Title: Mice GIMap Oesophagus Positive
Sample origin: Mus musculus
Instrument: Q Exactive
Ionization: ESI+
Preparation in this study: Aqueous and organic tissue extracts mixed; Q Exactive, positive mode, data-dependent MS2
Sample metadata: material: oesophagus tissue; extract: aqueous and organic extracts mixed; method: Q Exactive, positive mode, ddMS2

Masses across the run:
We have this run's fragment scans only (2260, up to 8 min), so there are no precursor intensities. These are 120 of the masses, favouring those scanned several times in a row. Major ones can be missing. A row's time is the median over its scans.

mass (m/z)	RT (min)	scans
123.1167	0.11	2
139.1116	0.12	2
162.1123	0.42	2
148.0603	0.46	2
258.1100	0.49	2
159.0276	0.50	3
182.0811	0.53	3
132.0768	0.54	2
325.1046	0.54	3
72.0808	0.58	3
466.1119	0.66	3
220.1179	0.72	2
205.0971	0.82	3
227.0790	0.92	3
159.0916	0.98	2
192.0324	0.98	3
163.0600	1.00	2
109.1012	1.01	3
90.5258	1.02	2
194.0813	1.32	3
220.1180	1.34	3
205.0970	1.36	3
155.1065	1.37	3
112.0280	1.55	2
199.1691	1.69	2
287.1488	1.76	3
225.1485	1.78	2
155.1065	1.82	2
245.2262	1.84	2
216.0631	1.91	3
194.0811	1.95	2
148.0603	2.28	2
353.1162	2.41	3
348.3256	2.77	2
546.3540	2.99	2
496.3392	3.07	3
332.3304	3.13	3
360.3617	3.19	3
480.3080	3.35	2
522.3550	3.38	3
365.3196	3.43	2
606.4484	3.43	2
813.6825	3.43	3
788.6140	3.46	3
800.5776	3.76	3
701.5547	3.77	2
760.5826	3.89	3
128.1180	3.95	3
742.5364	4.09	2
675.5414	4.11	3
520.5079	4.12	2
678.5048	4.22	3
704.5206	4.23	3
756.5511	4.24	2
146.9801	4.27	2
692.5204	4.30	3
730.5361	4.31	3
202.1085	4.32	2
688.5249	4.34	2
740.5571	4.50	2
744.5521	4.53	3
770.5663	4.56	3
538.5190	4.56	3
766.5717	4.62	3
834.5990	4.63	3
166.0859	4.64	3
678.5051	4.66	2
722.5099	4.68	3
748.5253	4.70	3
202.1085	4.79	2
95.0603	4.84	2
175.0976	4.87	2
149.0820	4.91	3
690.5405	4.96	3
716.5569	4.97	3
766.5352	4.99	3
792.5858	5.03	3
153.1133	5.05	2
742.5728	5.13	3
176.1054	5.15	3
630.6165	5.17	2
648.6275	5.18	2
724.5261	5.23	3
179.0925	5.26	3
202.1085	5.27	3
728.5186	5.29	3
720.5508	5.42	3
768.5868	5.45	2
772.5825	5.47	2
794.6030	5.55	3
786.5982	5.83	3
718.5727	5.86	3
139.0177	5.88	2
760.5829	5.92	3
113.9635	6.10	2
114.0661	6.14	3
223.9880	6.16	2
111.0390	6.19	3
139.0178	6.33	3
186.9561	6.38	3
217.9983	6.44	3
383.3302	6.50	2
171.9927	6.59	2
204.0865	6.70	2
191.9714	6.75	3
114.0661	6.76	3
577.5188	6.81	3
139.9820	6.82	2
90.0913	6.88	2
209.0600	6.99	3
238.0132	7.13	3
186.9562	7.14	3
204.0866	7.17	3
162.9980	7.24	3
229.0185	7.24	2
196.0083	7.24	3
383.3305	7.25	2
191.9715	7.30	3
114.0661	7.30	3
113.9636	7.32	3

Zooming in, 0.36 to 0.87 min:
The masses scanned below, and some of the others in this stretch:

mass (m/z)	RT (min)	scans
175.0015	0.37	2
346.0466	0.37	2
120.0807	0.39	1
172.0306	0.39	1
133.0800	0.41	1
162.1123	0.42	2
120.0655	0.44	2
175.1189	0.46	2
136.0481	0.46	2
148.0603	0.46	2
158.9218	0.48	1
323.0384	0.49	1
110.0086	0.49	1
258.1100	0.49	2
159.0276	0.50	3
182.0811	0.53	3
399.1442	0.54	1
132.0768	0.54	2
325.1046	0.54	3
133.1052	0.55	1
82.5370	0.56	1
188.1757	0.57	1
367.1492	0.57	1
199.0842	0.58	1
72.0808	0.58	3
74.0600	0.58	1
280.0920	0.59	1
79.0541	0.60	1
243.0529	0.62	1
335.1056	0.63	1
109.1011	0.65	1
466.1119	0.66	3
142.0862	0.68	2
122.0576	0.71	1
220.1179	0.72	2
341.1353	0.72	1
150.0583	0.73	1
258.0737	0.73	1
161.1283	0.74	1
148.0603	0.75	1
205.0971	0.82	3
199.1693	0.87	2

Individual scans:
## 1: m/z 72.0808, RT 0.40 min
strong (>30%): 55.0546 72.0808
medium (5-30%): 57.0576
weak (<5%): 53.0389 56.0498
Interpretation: The ion is C4H10N+.
Peak formulas, by exact mass:
55.0546: C4H7+ loss of NH3
56.0498: C3H6N+ loss of CH4
72.0808: C4H10N+ (precursor)

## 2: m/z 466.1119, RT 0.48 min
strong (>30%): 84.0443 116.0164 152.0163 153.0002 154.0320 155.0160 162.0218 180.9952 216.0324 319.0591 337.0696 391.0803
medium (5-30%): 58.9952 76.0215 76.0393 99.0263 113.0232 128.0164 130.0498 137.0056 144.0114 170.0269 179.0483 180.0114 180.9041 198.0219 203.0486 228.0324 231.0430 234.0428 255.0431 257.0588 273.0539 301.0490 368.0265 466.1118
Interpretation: C16H24N3O11S+; most likely C16H23N3O11S as [M+H]+. No structure assigned. Likely class: Carboxylic acids and derivatives.
Peak formulas, by exact mass:
58.9952: C2H3S+
76.0215: C2H6NS+
76.0393: C2H6NO2+
84.0443: C4H6NO+
99.0263: C5H7S+
113.0232: C5H5O3+
116.0164: C4H6NOS+
128.0164: C5H6NOS+
130.0498: C5H8NO3+
137.0056: C7H5OS+
144.0114: C5H6NO2S+
152.0163: C7H6NOS+
153.0002: C7H5O2S+
154.0320: C7H8NOS+
155.0160: C7H7O2S+
162.0218: C5H8NO3S+
170.0269: C7H8NO2S+
180.0114: C8H6NO2S+
180.9952: C8H5O3S+
198.0219: C8H8NO3S+
216.0324: C8H10NO4S+
228.0324: C9H10NO4S+
234.0428: C8H12NO5S+
255.0431: C10H11N2O4S+
257.0588: C10H13N2O4S+
273.0539: C10H13N2O5S+ loss of C6H11NO6
301.0490: C11H13N2O6S+ loss of C5H11NO5
319.0591: C11H15N2O7S+ loss of C5H9NO4
337.0696: C11H17N2O8S+ loss of C5H7NO3
391.0803: C14H19N2O9S+ loss of C2H5NO2
466.1118: C16H24N3O11S+ (precursor)

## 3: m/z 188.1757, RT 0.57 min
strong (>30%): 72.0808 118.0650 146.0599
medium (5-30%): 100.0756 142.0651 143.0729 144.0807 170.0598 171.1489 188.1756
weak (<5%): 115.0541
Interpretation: The ion is C9H22N3O+. Much of the strong signal is not assigned to this ion.

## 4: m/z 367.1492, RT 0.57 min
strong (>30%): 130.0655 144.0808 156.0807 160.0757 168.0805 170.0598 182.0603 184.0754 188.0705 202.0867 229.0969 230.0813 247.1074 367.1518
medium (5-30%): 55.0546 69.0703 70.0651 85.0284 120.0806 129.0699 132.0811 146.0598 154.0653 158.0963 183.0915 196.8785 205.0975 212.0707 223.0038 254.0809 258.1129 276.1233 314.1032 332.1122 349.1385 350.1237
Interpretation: Possibly a dimer of the ion at 184.0754. Neutral losses: NH3 to 350.1237, H2O to 349.1385, H2O + NH3 to 332.1122, C6H10O5 to 205.0975. Candidate ion formulas, none certain: C17H23N2O7+ 0.90. The first would be C17H22N2O7 as [M+H]+. Assuming C17H23N2O7+: fragments: 350.1237 C17H20NO7+, 349.1385 C17H21N2O6+, 332.1122 C17H18NO6+, 314.1032 C17H16NO5+, 276.1233 C15H18NO4+, 258.1129 C15H16NO3+, 254.0809 C15H12NO3+, 247.1074 C13H15N2O3+, 230.0813 C13H12NO3+, 229.0969 C13H13N2O2+, 205.0975 C11H13N2O2+, 202.0867 C12H12NO2+, 188.0705 C11H10NO2+, 184.0754 C12H10NO+, 183.0915 C12H11N2+, 182.0603 C12H8NO+, 170.0598 C11H8NO+, 168.0805 C12H10N+, 160.0757 C10H10NO+, 158.0963 C11H12N+, 156.0807 C11H10N+, 154.0653 C11H8N+, 146.0598 C9H8NO+, 144.0808 C10H10N+, 132.0811 C9H10N+, 130.0655 C9H8N+, 129.0699 C10H9+, 120.0806 C8H10N+, 85.0284 C4H5O2+, 70.0651 C4H8N+, 69.0703 C5H9+, 55.0546 C4H7+. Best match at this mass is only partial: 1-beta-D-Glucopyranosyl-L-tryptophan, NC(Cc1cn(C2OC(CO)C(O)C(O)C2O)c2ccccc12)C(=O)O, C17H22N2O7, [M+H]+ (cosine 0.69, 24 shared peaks).

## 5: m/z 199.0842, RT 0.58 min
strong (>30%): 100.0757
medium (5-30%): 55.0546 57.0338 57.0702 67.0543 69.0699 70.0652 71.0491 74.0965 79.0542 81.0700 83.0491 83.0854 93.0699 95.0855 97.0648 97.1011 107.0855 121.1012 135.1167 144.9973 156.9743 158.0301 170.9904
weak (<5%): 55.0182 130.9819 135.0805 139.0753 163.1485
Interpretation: Fragments with one fitting formula: 107.0855 C8H11+, 100.0757 C5H10NO+, 97.0648 C6H9O+, 95.0855 C7H11+, 93.0699 C7H9+, 83.0854 C6H11+, 83.0491 C5H7O+, 81.0700 C6H9+, 79.0542 C6H7+, 74.0965 C4H12N+, 71.0491 C4H7O+, 70.0652 C4H8N+, 69.0699 C5H9+, 67.0543 C5H7+, 57.0702 C4H9+, 57.0338 C3H5O+, 55.0546 C4H7+. Formula: undetermined. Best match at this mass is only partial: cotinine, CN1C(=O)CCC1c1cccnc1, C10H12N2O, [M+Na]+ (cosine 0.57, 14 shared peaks).

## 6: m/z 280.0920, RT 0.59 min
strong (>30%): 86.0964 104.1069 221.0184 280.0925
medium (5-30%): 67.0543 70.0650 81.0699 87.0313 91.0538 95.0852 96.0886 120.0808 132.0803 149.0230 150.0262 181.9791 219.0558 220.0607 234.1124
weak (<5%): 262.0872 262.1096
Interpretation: [M+Na]+ of C8H20NO6P; best candidate, uncertain: Glycero-3-phosphocholine, C[N+](C)(C)CCOP(=O)([O-])OCC(O)CO.
Structure candidates for C8H20NO6P [M+Na]+, most likely first:
0.58 Glycero-3-phosphocholine, C[N+](C)(C)CCOP(=O)([O-])OCC(O)CO
0.09 beta-glycerylphosphocholine, C[N+](C)(C)CCOP(=O)([O-])OC(CO)CO
0.33 something else
Peak formulas, by exact mass:
67.0543: C5H7+
70.0650: C4H8N+
81.0699: C6H9+
86.0964: C5H12N+ loss of C3H8NaO6P
91.0538: C7H7+
95.0852: C7H11+
104.1069: C5H14NO+ loss of C3H6NaO5P
120.0808: C8H10N+
221.0184: C5H11NaO6P+ loss of C3H9N
280.0925: C8H20NNaO6P+ (precursor)

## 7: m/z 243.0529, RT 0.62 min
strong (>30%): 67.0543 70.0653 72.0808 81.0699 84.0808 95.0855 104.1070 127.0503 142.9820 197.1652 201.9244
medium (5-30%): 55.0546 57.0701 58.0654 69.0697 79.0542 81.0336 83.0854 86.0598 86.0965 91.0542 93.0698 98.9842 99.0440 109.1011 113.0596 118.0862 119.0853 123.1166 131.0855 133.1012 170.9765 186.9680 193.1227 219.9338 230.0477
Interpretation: [M+K]+ of C11H12N2O2; best candidate, uncertain: Tryptophan, NC(Cc1c[nH]c2ccccc12)C(=O)O. This ion alone may not settle the call.
Peak formulas, by exact mass:
55.0546: C4H7+ loss of C7H5KN2O2
57.0701: C4H9+ loss of C7H3KN2O2
58.0654: C3H8N+ loss of C8H4KNO2
67.0543: C5H7+ loss of C6H5KN2O2
69.0697: C5H9+ loss of C6H3KN2O2
70.0653: C4H8N+ loss of C7H4KNO2
79.0542: C6H7+ loss of C5H5KN2O2
81.0336: C5H5O+ loss of C6H7KN2O
81.0699: C6H9+ loss of C5H3KN2O2
84.0808: C5H10N+ loss of C6H2KNO2
86.0598: C4H8NO+ loss of C7H4KNO
91.0542: C7H7+ loss of C4H5KN2O2
93.0698: C7H9+ loss of C4H3KN2O2
95.0855: C7H11+ loss of C4HKN2O2
98.9842: C2H4KO2+ loss of C9H8N2
99.0440: C5H7O2+ loss of C6H5KN2
113.0596: C6H9O2+ loss of C5H3KN2
119.0853: C9H11+ loss of C2HKN2O2
127.0503: C5H7N2O2+ loss of C6H5K
131.0855: C10H11+ loss of CHKN2O2

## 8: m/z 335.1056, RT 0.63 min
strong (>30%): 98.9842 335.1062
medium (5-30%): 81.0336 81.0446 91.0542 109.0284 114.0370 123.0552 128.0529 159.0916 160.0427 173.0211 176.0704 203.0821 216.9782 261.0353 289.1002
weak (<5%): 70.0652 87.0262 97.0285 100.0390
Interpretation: The ion is C16H19N2O4S+.
Peak formulas, by exact mass:
70.0652: C4H8N+
81.0336: C5H5O+
81.0446: C4H5N2+
87.0262: C4H7S+
91.0542: C7H7+
97.0285: C5H5O2+
100.0390: C4H6NO2+
109.0284: C6H5O2+
114.0370: C5H8NS+
123.0552: C6H7N2O+
128.0529: C6H10NS+
159.0916: C10H11N2+ loss of C6H8O4S
160.0427: C6H10NO2S+ loss of C10H9NO2
176.0704: C10H10NO2+ loss of C6H9NO2S
203.0821: C11H11N2O2+ loss of C5H8O2S
289.1002: C15H17N2O2S+ loss of CH2O2
335.1062: C16H19N2O4S+ (precursor)

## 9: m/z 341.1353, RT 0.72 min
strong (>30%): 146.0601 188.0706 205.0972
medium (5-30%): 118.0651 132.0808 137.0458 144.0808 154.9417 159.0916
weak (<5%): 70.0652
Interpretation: Fragments with one fitting formula: 159.0916 C10H11N2+, 144.0808 C10H10N+, 137.0458 C5H5N4O+, 132.0808 C9H10N+, 118.0651 C8H8N+. Candidate ion formulas, none certain: C16H17N6O3+ 0.46. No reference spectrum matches.

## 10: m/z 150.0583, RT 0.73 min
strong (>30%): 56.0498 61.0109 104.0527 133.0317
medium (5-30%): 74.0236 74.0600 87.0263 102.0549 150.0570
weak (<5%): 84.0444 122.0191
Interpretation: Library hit: Methionine; C5H11NO2S; [M+H]+; CSCCC(N)C(=O)O. Stereochemistry is not determined. (Carboxylic acids and derivatives).
Peak formulas, by exact mass:
56.0498: C3H6N+ loss of C2H6O2S
61.0109: C2H5S+ loss of C3H7NO2
74.0236: C2H4NO2+ loss of C3H8S
74.0600: C3H8NO+ loss of C2H4OS
84.0444: C4H6NO+
87.0263: C4H7S+ loss of CH5NO2
102.0549: C4H8NO2+ loss of CH4S
104.0527: C4H10NS+ loss of CH2O2
133.0317: C5H9O2S+ loss of NH3
150.0570: C5H12NO2S+ (precursor)

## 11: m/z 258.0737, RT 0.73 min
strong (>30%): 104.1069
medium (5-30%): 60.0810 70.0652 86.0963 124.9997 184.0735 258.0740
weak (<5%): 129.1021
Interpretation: [M+K]+ of C9H17NO5; best candidate, uncertain: pantothenic acid, CC(C)(CO)C(O)C(=O)NCCC(=O)O. This ion alone may not settle the call.
Peak formulas, by exact mass:
60.0810: C3H10N+ loss of C6H7KO5
70.0652: C4H8N+ loss of C5H9KO5
86.0963: C5H12N+ loss of C4H5KO5
104.1069: C5H14NO+ loss of C4H3KO4
124.9997: C4H6KO2+ loss of C5H11NO3
258.0740: C9H17KNO5+ (precursor)

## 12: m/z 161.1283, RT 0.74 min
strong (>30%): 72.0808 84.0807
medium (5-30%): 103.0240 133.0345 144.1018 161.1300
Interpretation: Best ion formula, uncertain: C7H17N2O2+. The call may need more than this one scan.
Peak formulas, by exact mass:
72.0808: C4H10N+ loss of C3H7NO2
84.0807: C5H10N+ loss of C2H7NO2
144.1018: C7H14NO2+ loss of NH3
161.1300: C7H17N2O2+ (precursor)

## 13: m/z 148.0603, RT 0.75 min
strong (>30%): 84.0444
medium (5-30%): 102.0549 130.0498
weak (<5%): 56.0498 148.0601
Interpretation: C5H9NO4, seen as [M+H]+. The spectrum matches glutamic acid, NC(CCC(=O)O)C(=O)O (MSI level 2). Regioisomers cannot be ruled out by MS2.
Peak formulas, by exact mass:
56.0498: C3H6N+ loss of C2H4O4
84.0444: C4H6NO+ loss of CH2O2 + H2O
102.0549: C4H8NO2+ loss of CH2O2
130.0498: C5H8NO3+ loss of H2O
148.0601: C5H10NO4+ (precursor)

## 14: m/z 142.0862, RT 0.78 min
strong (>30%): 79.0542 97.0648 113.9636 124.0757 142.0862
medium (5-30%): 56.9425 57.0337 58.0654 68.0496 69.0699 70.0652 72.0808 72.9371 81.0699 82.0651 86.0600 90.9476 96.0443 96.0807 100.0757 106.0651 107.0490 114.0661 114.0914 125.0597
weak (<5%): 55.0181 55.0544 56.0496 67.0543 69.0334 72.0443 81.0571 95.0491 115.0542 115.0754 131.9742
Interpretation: The ion is C7H12NO2+.
Peak formulas, by exact mass:
55.0181: C3H3O+ loss of C4H9NO
55.0544: C4H7+ loss of C3H5NO2
56.0496: C3H6N+ loss of C4H6O2
57.0337: C3H5O+ loss of C4H7NO
58.0654: C3H8N+ loss of C4H4O2
67.0543: C5H7+ loss of C2H5NO2
68.0496: C4H6N+ loss of C3H6O2
69.0334: C4H5O+ loss of C3H7NO
69.0699: C5H9+ loss of C2H3NO2
70.0652: C4H8N+ loss of C3H4O2
72.0443: C3H6NO+ loss of C4H6O
72.0808: C4H10N+ loss of C3H2O2
79.0542: C6H7+ loss of CH5NO2
81.0699: C6H9+ loss of CH3NO2
82.0651: C5H8N+ loss of C2H4O2
86.0600: C4H8NO+ loss of C3H4O
95.0491: C6H7O+ loss of CH5NO
96.0443: C5H6NO+ loss of C2H6O
96.0807: C6H10N+ loss of CH2O2
97.0648: C6H9O+ loss of CH3NO
100.0757: C5H10NO+ loss of C2H2O
106.0651: C7H8N+ loss of 2 H2O
107.0490: C7H7O+ loss of H2O + NH3
114.0914: C6H12NO+ loss of CO
115.0754: C6H11O2+ loss of HCN
124.0757: C7H10NO+ loss of H2O
125.0597: C7H9O2+ loss of NH3
142.0862: C7H12NO2+ (precursor)

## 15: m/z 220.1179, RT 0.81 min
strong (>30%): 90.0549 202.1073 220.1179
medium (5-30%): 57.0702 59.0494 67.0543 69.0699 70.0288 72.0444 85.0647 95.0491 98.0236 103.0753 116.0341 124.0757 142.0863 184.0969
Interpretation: Comes out with scan 11, and together they fit one molecule, C9H17NO5, as [M+K]+ there and [M+H]+ here. Level 2: pantothenic acid | C9H17NO5 | [M+H]+ | CC(C)(CO)C(O)C(=O)NCCC(=O)O Regioisomers cannot be ruled out by MS2. Class: Organic oxygen compounds / Organooxygen compounds.
Peak formulas, by exact mass:
57.0702: C4H9+ loss of C5H9NO5
59.0494: C3H7O+ loss of C6H11NO4
67.0543: C5H7+ loss of C4H11NO5
69.0699: C5H9+ loss of C4H9NO5
70.0288: C3H4NO+ loss of C6H14O4
72.0444: C3H6NO+ loss of C6H12O4
85.0647: C5H9O+ loss of C4H9NO4
90.0549: C3H8NO2+ loss of C6H10O3
95.0491: C6H7O+
98.0236: C4H4NO2+
103.0753: C5H11O2+ (piece *C(O)C(C)(C)CO)
116.0341: C4H6NO3+ (piece *C(=O)NCCC(=O)O)
124.0757: C7H10NO+
142.0863: C7H12NO2+ loss of C2H6O3
184.0969: C9H14NO3+ loss of 2 H2O
202.1073: C9H16NO4+ loss of H2O
220.1179: C9H18NO5+ (precursor)

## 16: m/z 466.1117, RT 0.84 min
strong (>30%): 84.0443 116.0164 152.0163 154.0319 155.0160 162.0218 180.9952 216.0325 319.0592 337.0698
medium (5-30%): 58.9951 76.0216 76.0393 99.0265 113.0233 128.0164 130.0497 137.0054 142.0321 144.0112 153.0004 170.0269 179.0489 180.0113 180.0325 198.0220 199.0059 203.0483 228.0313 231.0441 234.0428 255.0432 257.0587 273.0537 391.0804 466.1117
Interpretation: C16H24N3O11S+; most likely C16H23N3O11S as [M+H]+. No structure assigned.
Peak formulas, by exact mass:
58.9951: C2H3S+
76.0216: C2H6NS+
76.0393: C2H6NO2+
84.0443: C4H6NO+
99.0265: C5H7S+
113.0233: C5H5O3+
116.0164: C4H6NOS+
128.0164: C5H6NOS+
130.0497: C5H8NO3+
137.0054: C7H5OS+
142.0321: C6H8NOS+
144.0112: C5H6NO2S+
152.0163: C7H6NOS+
153.0004: C7H5O2S+
154.0319: C7H8NOS+
155.0160: C7H7O2S+
162.0218: C5H8NO3S+
170.0269: C7H8NO2S+
180.0113: C8H6NO2S+
180.0325: C5H10NO4S+
180.9952: C8H5O3S+
198.0220: C8H8NO3S+
199.0059: C8H7O4S+
216.0325: C8H10NO4S+
234.0428: C8H12NO5S+
255.0432: C10H11N2O4S+
257.0587: C10H13N2O4S+
273.0537: C10H13N2O5S+ loss of C6H11NO6
319.0592: C11H15N2O7S+ loss of C5H9NO4
337.0698: C11H17N2O8S+ loss of C5H7NO3
391.0804: C14H19N2O9S+ loss of C2H5NO2
466.1117: C16H24N3O11S+ (precursor)

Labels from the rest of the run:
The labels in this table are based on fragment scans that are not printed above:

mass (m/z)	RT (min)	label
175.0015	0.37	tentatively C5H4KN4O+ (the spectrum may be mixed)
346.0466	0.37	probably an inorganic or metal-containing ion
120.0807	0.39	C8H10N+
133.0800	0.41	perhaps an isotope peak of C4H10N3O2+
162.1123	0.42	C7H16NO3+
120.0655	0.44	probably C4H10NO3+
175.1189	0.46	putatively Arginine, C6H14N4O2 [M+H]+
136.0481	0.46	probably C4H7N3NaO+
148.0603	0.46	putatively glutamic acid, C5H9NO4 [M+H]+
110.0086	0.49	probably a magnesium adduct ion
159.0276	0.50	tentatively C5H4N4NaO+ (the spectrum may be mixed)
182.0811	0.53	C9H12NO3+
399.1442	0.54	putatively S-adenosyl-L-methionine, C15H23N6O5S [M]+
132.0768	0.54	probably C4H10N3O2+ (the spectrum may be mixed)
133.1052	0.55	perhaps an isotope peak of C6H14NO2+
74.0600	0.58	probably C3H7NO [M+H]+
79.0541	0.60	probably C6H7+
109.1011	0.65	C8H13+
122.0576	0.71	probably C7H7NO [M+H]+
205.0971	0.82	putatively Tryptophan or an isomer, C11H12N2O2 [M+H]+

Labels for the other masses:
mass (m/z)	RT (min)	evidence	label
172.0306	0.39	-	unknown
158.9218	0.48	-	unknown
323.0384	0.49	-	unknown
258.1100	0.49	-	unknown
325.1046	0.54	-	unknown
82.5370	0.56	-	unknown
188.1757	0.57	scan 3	probably C9H22N3O+ (the spectrum may be mixed)
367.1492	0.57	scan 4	unknown
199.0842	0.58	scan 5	unknown
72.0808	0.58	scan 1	C4H10N+
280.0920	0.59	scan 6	tentatively Glycero-3-phosphocholine, C8H20NO6P [M+Na]+
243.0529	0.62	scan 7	tentatively Tryptophan, C11H12N2O2 [M+K]+
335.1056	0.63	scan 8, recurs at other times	C16H19N2O4S+ (perhaps background, or a peak's tail)
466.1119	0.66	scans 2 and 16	probably C16H23N3O11S [M+H]+
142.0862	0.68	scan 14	C7H12NO2+
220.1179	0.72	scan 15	putatively pantothenic acid, C9H17NO5 [M+H]+
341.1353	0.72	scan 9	unknown
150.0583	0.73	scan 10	putatively Methionine, C5H11NO2S [M+H]+
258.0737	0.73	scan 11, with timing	probably [M+K]+ of the molecule that gives 220.1179 (putatively pantothenic acid)
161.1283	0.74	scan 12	tentatively C7H17N2O2+
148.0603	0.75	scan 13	putatively glutamic acid, C5H9NO4 [M+H]+
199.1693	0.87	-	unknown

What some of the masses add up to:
- At 0.72 min, 2 masses probably come from one molecule, putatively pantothenic acid (C9H17NO5): 220.1179 [M+H]+ and 258.0737 [M+K]+.